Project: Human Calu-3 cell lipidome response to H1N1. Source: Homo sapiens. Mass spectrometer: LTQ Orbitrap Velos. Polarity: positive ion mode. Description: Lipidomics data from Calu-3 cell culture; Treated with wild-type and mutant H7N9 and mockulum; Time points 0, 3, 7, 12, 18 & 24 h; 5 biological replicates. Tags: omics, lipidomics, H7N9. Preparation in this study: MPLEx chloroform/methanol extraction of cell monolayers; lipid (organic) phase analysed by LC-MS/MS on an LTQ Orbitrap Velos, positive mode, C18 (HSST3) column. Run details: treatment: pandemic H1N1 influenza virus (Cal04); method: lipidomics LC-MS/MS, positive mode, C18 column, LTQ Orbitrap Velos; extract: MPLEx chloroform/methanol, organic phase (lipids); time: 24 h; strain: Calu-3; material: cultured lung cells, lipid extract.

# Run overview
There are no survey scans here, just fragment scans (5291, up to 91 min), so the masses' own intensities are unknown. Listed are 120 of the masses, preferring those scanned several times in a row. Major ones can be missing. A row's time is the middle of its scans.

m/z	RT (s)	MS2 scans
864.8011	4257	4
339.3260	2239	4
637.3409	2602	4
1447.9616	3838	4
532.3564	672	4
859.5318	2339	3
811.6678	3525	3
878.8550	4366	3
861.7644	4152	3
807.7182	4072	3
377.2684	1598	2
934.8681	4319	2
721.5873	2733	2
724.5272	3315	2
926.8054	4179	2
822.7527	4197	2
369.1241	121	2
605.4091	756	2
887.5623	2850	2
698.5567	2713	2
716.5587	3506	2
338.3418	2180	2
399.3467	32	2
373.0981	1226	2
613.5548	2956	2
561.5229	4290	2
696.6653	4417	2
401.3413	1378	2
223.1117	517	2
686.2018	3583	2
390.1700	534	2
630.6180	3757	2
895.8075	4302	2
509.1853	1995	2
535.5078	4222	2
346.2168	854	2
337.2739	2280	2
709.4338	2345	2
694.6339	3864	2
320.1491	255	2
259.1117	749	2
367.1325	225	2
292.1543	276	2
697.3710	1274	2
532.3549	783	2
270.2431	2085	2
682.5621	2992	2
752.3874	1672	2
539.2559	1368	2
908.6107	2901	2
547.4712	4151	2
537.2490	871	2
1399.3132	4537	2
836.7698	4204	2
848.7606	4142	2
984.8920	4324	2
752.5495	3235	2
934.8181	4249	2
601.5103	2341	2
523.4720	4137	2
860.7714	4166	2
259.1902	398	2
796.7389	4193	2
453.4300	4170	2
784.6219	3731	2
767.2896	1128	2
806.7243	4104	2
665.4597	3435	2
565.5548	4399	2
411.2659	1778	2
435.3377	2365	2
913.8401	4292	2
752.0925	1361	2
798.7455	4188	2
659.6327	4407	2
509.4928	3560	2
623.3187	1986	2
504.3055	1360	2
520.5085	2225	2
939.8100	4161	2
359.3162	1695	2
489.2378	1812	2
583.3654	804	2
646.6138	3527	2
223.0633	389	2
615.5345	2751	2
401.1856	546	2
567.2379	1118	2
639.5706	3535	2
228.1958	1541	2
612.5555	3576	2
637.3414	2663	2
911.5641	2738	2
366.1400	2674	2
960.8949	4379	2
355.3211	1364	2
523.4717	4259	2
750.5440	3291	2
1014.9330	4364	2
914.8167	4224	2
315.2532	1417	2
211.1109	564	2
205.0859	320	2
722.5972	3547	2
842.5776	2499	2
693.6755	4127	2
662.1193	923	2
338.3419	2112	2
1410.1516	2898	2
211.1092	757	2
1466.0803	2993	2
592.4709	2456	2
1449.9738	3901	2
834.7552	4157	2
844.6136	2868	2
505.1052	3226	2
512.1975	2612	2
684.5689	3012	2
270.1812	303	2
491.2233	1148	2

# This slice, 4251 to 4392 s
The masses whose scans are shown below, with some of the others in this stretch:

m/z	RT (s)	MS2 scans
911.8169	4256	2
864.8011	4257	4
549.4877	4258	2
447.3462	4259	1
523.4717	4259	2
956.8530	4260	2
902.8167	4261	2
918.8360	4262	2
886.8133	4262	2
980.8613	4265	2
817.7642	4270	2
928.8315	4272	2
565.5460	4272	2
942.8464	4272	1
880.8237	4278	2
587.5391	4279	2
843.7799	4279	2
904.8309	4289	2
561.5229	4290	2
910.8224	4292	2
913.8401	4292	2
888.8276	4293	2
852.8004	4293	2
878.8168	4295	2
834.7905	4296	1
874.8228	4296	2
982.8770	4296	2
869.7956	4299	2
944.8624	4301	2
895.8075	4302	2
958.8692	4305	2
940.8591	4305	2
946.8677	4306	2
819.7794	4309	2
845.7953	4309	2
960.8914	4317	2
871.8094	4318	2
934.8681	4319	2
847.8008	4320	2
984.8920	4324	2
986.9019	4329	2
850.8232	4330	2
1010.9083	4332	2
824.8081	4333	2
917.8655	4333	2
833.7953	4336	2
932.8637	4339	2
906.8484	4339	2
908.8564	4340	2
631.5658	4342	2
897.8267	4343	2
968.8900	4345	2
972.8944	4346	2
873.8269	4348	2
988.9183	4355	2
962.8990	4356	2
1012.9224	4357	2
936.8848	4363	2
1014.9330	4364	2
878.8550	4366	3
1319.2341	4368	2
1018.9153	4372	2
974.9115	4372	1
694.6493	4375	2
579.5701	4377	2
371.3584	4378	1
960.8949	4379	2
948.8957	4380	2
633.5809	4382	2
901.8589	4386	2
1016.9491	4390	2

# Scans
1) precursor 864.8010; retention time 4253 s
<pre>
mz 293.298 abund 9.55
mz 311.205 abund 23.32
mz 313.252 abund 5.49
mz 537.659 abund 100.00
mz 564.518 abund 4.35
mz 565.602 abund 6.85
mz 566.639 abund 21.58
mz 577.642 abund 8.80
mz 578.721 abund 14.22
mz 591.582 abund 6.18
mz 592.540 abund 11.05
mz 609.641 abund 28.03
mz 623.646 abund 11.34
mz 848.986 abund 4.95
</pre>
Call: Ion formula probably C54H106NO6+.

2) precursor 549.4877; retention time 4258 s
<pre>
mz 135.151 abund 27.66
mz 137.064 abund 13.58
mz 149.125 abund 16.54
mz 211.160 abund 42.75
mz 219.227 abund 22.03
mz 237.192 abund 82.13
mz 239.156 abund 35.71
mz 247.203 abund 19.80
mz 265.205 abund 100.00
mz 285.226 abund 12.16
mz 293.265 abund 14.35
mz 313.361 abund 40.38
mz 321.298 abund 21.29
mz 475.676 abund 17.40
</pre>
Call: Ion formula C35H65O4+; adduct and structure open. This scan alone may not settle the call.

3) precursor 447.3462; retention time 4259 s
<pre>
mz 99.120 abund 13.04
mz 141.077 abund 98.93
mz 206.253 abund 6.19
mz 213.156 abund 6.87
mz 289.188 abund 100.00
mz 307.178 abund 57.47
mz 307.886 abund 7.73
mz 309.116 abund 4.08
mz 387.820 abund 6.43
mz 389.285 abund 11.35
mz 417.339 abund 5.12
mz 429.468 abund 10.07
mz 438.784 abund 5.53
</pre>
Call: Ion formula probably C28H47O4+. This scan alone may not settle the call. Some main peaks are unassigned, so the spectrum may be mixed.

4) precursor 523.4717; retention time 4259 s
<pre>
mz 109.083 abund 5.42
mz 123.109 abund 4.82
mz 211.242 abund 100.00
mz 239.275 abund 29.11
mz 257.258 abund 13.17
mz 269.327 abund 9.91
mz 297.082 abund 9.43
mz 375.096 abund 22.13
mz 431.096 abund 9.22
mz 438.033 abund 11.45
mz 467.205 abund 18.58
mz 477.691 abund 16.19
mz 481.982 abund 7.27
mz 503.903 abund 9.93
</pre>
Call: Ion formula C33H63O4+; adduct and structure open. This scan alone may not settle the call.

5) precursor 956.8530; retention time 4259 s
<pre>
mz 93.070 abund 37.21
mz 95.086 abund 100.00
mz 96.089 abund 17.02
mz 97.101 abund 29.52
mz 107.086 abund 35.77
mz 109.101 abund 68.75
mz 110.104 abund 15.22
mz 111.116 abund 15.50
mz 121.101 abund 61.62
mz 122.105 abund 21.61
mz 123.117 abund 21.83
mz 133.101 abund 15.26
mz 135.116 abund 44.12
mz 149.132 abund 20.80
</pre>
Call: Ion formula probably C61H112NO6+.

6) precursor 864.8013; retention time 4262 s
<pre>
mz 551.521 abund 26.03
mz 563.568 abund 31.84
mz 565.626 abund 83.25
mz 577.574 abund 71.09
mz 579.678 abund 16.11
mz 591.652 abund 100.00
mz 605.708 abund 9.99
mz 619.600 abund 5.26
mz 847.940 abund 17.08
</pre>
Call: Ion formula probably C54H106NO6+.

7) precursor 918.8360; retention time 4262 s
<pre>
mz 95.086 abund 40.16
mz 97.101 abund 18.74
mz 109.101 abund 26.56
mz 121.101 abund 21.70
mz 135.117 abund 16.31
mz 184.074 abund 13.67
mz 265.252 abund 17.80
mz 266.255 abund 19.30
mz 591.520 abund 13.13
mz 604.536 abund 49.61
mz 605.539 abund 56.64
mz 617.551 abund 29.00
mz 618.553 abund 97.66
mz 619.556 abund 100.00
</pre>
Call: Ion formula C58H110NO6+; adduct and structure open. Confidence 0.92. Class: Glycerolipids. The selected precursor is its M+2 isotope peak.

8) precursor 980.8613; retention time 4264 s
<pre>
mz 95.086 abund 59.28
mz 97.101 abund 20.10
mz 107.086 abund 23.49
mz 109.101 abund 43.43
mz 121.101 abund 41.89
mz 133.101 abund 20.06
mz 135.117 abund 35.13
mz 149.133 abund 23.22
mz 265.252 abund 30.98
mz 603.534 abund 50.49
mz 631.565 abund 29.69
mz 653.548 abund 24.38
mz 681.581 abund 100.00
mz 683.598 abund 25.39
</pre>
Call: [M+NH4]+ of TG 60:6, C63H110O6 (rule-based lipid annotation).
Fragment ions: 95.086 = C7H11+ | 97.101 = C7H13+ | 107.086 = C8H11+ | 109.101 = C8H13+ | 121.101 = C9H13+ | 133.101 = C10H13+ | 135.117 = C10H15+ | 149.133 = C11H17+ | 265.252 = C18H33O+ | 603.534 = C39H71O4+ | 631.565 = C41H75O4+ | 653.548 = C43H73O4+ | 681.581 = C45H77O4+ | 683.598 = C45H79O4+

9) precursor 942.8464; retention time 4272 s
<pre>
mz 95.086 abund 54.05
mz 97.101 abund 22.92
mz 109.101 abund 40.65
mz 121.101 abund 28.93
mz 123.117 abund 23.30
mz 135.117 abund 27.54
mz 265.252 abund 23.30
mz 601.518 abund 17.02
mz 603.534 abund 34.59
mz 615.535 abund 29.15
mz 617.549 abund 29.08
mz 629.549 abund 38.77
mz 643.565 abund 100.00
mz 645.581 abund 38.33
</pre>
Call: Lipid: TG 57:4 (C60H108O6, [M+NH4]+).
Fragment ions: 95.086 = C7H11+ | 97.101 = C7H13+ | 109.101 = C8H13+ | 121.101 = C9H13+ | 123.117 = C9H15+ | 135.117 = C10H15+ | 265.252 = C18H33O+ | 601.518 = C39H69O4+ | 603.534 = C39H71O4+ | 615.535 = C40H71O4+ | 617.549 = C40H73O4+ | 629.549 = C41H73O4+ | 643.565 = C42H75O4+ | 645.581 = C42H77O4+

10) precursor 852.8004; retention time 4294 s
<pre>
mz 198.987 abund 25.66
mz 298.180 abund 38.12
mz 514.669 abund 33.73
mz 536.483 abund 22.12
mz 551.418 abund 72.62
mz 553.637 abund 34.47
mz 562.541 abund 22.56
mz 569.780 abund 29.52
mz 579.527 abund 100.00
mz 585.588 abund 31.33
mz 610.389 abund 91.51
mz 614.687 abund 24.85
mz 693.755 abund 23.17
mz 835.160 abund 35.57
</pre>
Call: Ion formula probably C53H106NO6+.

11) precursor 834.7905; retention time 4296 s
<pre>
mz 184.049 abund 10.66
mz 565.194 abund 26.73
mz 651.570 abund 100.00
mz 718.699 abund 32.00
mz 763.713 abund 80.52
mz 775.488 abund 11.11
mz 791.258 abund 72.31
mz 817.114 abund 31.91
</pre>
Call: Ion formula probably C53H104NO5+.

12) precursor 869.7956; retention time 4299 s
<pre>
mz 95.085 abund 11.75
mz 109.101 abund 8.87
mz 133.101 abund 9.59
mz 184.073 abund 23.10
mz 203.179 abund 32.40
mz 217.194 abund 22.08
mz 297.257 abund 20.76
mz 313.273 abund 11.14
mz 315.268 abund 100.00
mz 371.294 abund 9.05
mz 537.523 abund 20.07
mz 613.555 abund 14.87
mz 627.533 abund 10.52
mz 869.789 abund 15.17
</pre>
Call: C57H105O5+; most likely C57H104O5 as [M+H]+. No structure assigned. Confidence 0.95. Class: Glycerolipids.
Fragment ions: 95.085 = C7H11+ | 109.101 = C8H13+ | 133.101 = C10H13+ | 203.179 = C15H23+ | 217.194 = C16H25+ | 297.257 = C22H33+ | 313.273 = C19H37O3+ | 315.268 = C22H35O+ | 371.294 = C25H39O2+ | 537.523 = C35H69O3+ | 613.555 = C41H73O3+ | 627.533 = C41H71O4+ | 869.789 = C57H105O5+ precursor

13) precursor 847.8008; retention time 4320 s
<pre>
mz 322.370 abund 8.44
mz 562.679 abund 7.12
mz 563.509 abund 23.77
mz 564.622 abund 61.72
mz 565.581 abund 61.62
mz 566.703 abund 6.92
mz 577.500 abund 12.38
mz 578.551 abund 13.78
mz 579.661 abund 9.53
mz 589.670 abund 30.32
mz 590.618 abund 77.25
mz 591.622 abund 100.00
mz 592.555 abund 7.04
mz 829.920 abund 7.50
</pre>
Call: Ion formula probably C55H105O5+. The selected precursor is its M+2 isotope peak.

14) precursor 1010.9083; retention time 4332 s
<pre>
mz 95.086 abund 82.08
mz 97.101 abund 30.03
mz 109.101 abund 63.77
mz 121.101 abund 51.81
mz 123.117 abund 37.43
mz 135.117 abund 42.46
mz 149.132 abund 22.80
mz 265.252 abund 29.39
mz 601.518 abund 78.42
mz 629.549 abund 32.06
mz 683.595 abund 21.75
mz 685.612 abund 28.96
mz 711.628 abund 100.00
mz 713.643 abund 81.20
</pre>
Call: [M+NH4]+ of TG 62:5, C65H116O6 (rule-based lipid annotation).
Fragment ions: 95.086 = C7H11+ | 97.101 = C7H13+ | 109.101 = C8H13+ | 121.101 = C9H13+ | 123.117 = C9H15+ | 135.117 = C10H15+ | 149.132 = C11H17+ | 265.252 = C18H33O+ | 601.518 = C39H69O4+ | 629.549 = C41H73O4+ | 683.595 = C45H79O4+ | 685.612 = C45H81O4+ | 711.628 = C47H83O4+ | 713.643 = C47H85O4+

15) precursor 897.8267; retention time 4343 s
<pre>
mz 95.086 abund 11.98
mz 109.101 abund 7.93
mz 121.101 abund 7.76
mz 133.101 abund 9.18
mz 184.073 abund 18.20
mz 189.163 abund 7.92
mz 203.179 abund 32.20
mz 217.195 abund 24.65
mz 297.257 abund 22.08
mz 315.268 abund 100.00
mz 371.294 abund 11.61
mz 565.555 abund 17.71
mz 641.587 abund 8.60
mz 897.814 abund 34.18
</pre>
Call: C59H109O5+; most likely C59H108O5 as [M+H]+. No structure assigned. Confidence 0.95.
Fragment ions: 95.086 = C7H11+ | 109.101 = C8H13+ | 121.101 = C9H13+ | 133.101 = C10H13+ | 189.163 = C14H21+ | 203.179 = C15H23+ | 217.195 = C16H25+ | 297.257 = C22H33+ | 315.268 = C22H35O+ | 371.294 = C25H39O2+ | 565.555 = C37H73O3+ | 641.587 = C43H77O3+

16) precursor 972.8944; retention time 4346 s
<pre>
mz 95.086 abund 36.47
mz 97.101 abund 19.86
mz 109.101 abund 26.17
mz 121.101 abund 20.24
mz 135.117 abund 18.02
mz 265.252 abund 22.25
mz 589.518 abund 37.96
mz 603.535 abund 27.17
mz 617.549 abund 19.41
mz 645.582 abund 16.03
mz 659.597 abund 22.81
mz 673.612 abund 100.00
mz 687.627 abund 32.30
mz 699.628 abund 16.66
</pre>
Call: [M+NH4]+ of TG 59:3, C62H114O6 (rule-based lipid annotation).
Fragment ions: 95.086 = C7H11+ | 97.101 = C7H13+ | 109.101 = C8H13+ | 121.101 = C9H13+ | 135.117 = C10H15+ | 265.252 = C18H33O+ | 589.518 = C38H69O4+ | 603.535 = C39H71O4+ | 617.549 = C40H73O4+ | 645.582 = C42H77O4+ | 659.597 = C43H79O4+ | 673.612 = C44H81O4+ | 687.627 = C45H83O4+ | 699.628 = C46H83O4+

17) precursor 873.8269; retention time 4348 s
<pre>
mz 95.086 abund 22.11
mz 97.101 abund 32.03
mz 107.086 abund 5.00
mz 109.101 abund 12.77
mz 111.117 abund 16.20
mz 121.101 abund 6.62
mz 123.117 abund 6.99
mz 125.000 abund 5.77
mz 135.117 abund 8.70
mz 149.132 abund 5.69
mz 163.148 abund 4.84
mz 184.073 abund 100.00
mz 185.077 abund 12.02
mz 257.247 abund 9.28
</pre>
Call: Low-mass fragments fit 149.132 C11H17+, 135.117 C10H15+, 123.117 C9H15+, 121.101 C9H13+, 111.117 C8H15+, 109.101 C8H13+, 107.086 C8H11+, 97.101 C7H13+, 95.086 C7H11+. No confident formula. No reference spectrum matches.

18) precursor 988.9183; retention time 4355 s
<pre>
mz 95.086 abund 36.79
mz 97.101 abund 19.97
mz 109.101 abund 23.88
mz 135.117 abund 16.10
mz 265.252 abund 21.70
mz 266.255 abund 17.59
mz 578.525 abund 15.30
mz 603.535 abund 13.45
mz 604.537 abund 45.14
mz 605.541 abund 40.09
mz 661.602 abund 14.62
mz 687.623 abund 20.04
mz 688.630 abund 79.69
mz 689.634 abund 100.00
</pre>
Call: Ion formula C63H120NO6+; adduct and structure open. Confidence 0.94. Class: Glycerolipids. The selected precursor is its M+2 isotope peak.

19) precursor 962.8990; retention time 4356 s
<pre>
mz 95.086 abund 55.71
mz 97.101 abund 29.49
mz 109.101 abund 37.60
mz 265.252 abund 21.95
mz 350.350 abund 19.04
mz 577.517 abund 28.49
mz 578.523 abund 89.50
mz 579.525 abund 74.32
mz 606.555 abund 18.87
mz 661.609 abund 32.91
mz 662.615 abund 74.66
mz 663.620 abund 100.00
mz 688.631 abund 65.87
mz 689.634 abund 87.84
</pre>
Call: Low-mass fragments fit 109.101 C8H13+, 97.101 C7H13+, 95.086 C7H11+. No confident formula. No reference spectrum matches.

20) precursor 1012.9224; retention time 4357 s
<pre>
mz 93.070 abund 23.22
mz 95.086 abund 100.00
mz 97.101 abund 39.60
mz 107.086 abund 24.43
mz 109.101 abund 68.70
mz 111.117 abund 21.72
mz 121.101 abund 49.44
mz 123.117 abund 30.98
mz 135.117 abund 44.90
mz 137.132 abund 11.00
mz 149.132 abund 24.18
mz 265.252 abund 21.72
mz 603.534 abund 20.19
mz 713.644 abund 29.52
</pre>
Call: Level 3: TG 62:4 | C65H118O6 | [M+NH4]+.
Fragment ions: 93.070 = C7H9+ | 95.086 = C7H11+ | 97.101 = C7H13+ | 107.086 = C8H11+ | 109.101 = C8H13+ | 111.117 = C8H15+ | 121.101 = C9H13+ | 123.117 = C9H15+ | 135.117 = C10H15+ | 137.132 = C10H17+ | 149.132 = C11H17+ | 265.252 = C18H33O+ | 603.534 = C39H71O4+ | 713.644 = C47H85O4+

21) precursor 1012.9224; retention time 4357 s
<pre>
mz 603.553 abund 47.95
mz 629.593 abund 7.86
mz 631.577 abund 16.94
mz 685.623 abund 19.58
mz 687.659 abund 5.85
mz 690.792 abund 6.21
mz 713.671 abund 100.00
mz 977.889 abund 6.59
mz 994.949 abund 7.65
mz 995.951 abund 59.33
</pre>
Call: Ion formula probably C65H122NO6+. Confidence 0.58.
Fragment ions: 603.553 = C36H75O6+ | 713.671 = C47H87NO3+• | 977.889 = C65H117O5+ (loss of H2O + NH3)

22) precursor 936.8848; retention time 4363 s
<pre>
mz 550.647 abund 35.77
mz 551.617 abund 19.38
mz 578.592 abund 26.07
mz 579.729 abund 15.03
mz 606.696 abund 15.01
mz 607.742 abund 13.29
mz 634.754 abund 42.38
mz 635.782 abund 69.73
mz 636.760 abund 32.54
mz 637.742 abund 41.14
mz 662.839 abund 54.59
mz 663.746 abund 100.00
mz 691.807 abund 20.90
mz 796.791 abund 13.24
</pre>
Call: Ion formula probably C59H116NO6+. The selected precursor is its M+2 isotope peak.

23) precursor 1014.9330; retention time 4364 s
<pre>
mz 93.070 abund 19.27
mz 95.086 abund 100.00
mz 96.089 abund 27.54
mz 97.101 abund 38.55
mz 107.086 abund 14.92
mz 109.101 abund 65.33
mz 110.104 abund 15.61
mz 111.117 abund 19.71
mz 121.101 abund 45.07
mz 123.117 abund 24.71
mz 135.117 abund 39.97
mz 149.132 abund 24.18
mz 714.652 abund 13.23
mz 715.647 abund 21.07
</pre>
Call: Ion formula probably C65H122NO6+. The selected precursor is its M+2 isotope peak. Confidence 0.66.

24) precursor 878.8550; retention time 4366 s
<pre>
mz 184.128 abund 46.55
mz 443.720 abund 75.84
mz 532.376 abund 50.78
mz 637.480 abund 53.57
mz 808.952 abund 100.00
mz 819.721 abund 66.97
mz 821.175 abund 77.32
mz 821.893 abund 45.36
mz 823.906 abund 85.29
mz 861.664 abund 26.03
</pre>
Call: Ion formula probably C56H112NO5+. This scan alone may not settle the call.

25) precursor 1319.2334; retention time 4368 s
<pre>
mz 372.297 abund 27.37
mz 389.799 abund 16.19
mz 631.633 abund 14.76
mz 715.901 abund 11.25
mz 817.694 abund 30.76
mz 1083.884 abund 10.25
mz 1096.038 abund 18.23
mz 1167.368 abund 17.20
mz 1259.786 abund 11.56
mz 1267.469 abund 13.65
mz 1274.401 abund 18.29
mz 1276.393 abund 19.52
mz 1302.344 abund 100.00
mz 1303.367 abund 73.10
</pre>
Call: Ion formula C90H160NO4+; adduct and structure open. Another ion of the same compound would help confirm this. Some main peaks are unassigned, so the spectrum may be mixed.

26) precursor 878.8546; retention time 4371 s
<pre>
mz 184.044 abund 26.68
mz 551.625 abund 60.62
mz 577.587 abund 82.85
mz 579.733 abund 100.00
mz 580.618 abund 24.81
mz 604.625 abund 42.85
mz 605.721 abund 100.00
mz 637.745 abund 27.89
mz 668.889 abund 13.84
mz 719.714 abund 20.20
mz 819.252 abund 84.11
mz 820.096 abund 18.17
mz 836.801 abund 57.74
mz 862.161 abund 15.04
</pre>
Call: Ion formula probably C56H112NO5+. This scan alone may not settle the call.

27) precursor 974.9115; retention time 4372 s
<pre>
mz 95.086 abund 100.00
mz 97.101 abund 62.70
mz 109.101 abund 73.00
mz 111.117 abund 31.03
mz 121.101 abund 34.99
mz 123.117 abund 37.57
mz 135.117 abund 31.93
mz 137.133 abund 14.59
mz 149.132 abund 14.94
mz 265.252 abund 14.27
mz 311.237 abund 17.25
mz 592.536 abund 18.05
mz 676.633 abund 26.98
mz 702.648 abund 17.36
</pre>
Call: C62H120NO6+; most likely C62H116O6 as [M+NH4]+. No structure assigned. Confidence 0.96. Class: Glycerolipids.
Fragment ions: 95.086 = C7H11+ | 97.101 = C7H13+ | 109.101 = C8H13+ | 111.117 = C8H15+ | 121.101 = C9H13+ | 123.117 = C9H15+ | 135.117 = C10H15+ | 137.133 = C10H17+ | 149.132 = C11H17+ | 265.252 = C18H33O+ | 311.237 = C22H31O+ | 702.648 = C46H86O4+•

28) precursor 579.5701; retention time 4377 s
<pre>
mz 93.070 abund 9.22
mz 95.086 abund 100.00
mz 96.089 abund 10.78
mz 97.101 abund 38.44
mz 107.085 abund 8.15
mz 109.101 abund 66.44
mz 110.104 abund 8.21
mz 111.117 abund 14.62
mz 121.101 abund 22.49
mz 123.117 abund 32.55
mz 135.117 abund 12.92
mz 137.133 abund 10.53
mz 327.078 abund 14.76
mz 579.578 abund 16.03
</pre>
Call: Candidate ion formulas, none certain: C38H75O3+, score 0.70. If right, neutral C38H74O3, [M+H]+. Assuming C38H75O3+: peaks explained: 137.133 C10H17+, 135.117 C10H15+, 123.117 C9H15+, 121.101 C9H13+, 111.117 C8H15+, 109.101 C8H13+, 107.085 C8H11+, 97.101 C7H13+, 95.086 C7H11+, 93.070 C7H9+. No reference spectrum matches.

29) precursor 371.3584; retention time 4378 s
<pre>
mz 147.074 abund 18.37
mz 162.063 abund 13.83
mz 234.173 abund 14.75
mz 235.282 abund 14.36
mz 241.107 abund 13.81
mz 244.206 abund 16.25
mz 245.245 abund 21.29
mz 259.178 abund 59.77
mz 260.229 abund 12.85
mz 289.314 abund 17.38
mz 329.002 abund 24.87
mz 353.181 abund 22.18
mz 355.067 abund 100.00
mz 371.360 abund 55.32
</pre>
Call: No confident formula. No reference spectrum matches.

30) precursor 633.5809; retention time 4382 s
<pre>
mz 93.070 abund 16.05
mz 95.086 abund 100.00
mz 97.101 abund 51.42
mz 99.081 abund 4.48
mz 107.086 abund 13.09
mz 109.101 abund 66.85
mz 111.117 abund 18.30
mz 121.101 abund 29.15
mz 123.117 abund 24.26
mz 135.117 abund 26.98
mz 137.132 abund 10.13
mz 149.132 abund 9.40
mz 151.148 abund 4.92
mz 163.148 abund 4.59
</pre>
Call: Ion formula probably C41H77O4+. Confidence 0.81.
Fragment ions: 93.070 = C7H9+ | 95.086 = C7H11+ | 97.101 = C7H13+ | 99.081 = C6H11O+ | 107.086 = C8H11+ | 109.101 = C8H13+ | 111.117 = C8H15+ | 121.101 = C9H13+ | 123.117 = C9H15+ | 135.117 = C10H15+ | 137.132 = C10H17+ | 149.132 = C11H17+ | 151.148 = C11H19+ | 163.148 = C12H19+

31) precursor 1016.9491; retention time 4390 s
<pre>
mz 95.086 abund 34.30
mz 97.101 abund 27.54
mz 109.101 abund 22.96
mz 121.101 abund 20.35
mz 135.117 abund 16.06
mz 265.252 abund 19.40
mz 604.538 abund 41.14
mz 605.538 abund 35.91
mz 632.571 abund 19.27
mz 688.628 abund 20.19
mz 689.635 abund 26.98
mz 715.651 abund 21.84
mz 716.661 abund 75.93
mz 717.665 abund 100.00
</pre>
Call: Ion formula probably C65H124NO6+. The selected precursor is its M+2 isotope peak. Confidence 0.62.

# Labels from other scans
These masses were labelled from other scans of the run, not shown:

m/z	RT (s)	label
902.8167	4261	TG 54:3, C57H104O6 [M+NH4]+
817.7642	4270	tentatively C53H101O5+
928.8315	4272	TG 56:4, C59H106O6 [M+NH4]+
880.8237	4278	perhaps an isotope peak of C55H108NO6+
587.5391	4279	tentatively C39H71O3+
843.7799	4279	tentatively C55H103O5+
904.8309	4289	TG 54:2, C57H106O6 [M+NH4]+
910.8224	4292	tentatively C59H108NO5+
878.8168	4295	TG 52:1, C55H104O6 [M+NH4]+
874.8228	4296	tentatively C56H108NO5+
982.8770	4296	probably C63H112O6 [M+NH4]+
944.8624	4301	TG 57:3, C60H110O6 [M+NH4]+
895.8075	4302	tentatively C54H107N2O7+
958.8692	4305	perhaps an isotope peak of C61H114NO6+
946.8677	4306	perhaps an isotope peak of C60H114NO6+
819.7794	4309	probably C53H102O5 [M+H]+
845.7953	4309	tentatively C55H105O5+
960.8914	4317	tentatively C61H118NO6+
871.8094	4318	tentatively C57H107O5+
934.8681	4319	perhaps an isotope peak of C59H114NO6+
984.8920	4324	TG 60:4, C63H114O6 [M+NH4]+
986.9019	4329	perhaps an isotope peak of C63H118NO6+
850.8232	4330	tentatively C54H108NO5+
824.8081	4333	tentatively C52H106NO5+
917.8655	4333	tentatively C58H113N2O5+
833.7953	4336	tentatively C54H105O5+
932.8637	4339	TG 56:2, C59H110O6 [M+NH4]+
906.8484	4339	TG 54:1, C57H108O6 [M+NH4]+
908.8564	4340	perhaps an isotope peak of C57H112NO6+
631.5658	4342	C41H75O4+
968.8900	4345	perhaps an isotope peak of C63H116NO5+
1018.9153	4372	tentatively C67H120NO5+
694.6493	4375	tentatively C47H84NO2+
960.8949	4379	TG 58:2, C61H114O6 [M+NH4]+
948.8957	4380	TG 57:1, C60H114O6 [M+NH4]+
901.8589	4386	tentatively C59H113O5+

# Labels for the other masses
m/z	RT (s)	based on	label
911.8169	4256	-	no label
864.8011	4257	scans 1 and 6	tentatively C54H106NO6+
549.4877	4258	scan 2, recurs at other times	probably C35H65O4+ (perhaps background, or a peak's tail)
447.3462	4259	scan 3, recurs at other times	tentatively C28H47O4+ (the spectrum may be mixed) (perhaps background, or a peak's tail)
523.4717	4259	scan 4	probably C33H63O4+
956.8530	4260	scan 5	perhaps an isotope peak of C61H112NO6+
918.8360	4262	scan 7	perhaps an isotope peak of C58H110NO6+
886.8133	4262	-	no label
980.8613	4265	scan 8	TG 60:6, C63H110O6 [M+NH4]+
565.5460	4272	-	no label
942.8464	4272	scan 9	TG 57:4, C60H108O6 [M+NH4]+
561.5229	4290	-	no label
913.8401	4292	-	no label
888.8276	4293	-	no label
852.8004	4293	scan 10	tentatively C53H106NO6+
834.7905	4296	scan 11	tentatively C53H104NO5+
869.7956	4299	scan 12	probably C57H104O5 [M+H]+
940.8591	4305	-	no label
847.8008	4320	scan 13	perhaps an isotope peak of C55H105O5+
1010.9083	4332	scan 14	TG 62:5, C65H116O6 [M+NH4]+
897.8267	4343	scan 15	probably C59H108O5 [M+H]+
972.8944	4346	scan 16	TG 59:3, C62H114O6 [M+NH4]+
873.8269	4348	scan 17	no label
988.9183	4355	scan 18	perhaps an isotope peak of C63H120NO6+
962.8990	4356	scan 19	no label
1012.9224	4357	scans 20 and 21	TG 62:4, C65H118O6 [M+NH4]+
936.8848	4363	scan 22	perhaps an isotope peak of C59H116NO6+
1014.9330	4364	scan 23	perhaps an isotope peak of C65H122NO6+
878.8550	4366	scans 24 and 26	tentatively C56H112NO5+
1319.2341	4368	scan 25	probably C90H160NO4+ (the spectrum may be mixed)
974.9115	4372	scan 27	probably C62H116O6 [M+NH4]+
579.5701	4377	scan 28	no label
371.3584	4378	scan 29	no label
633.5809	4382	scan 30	tentatively C41H77O4+
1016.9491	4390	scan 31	perhaps an isotope peak of C65H124NO6+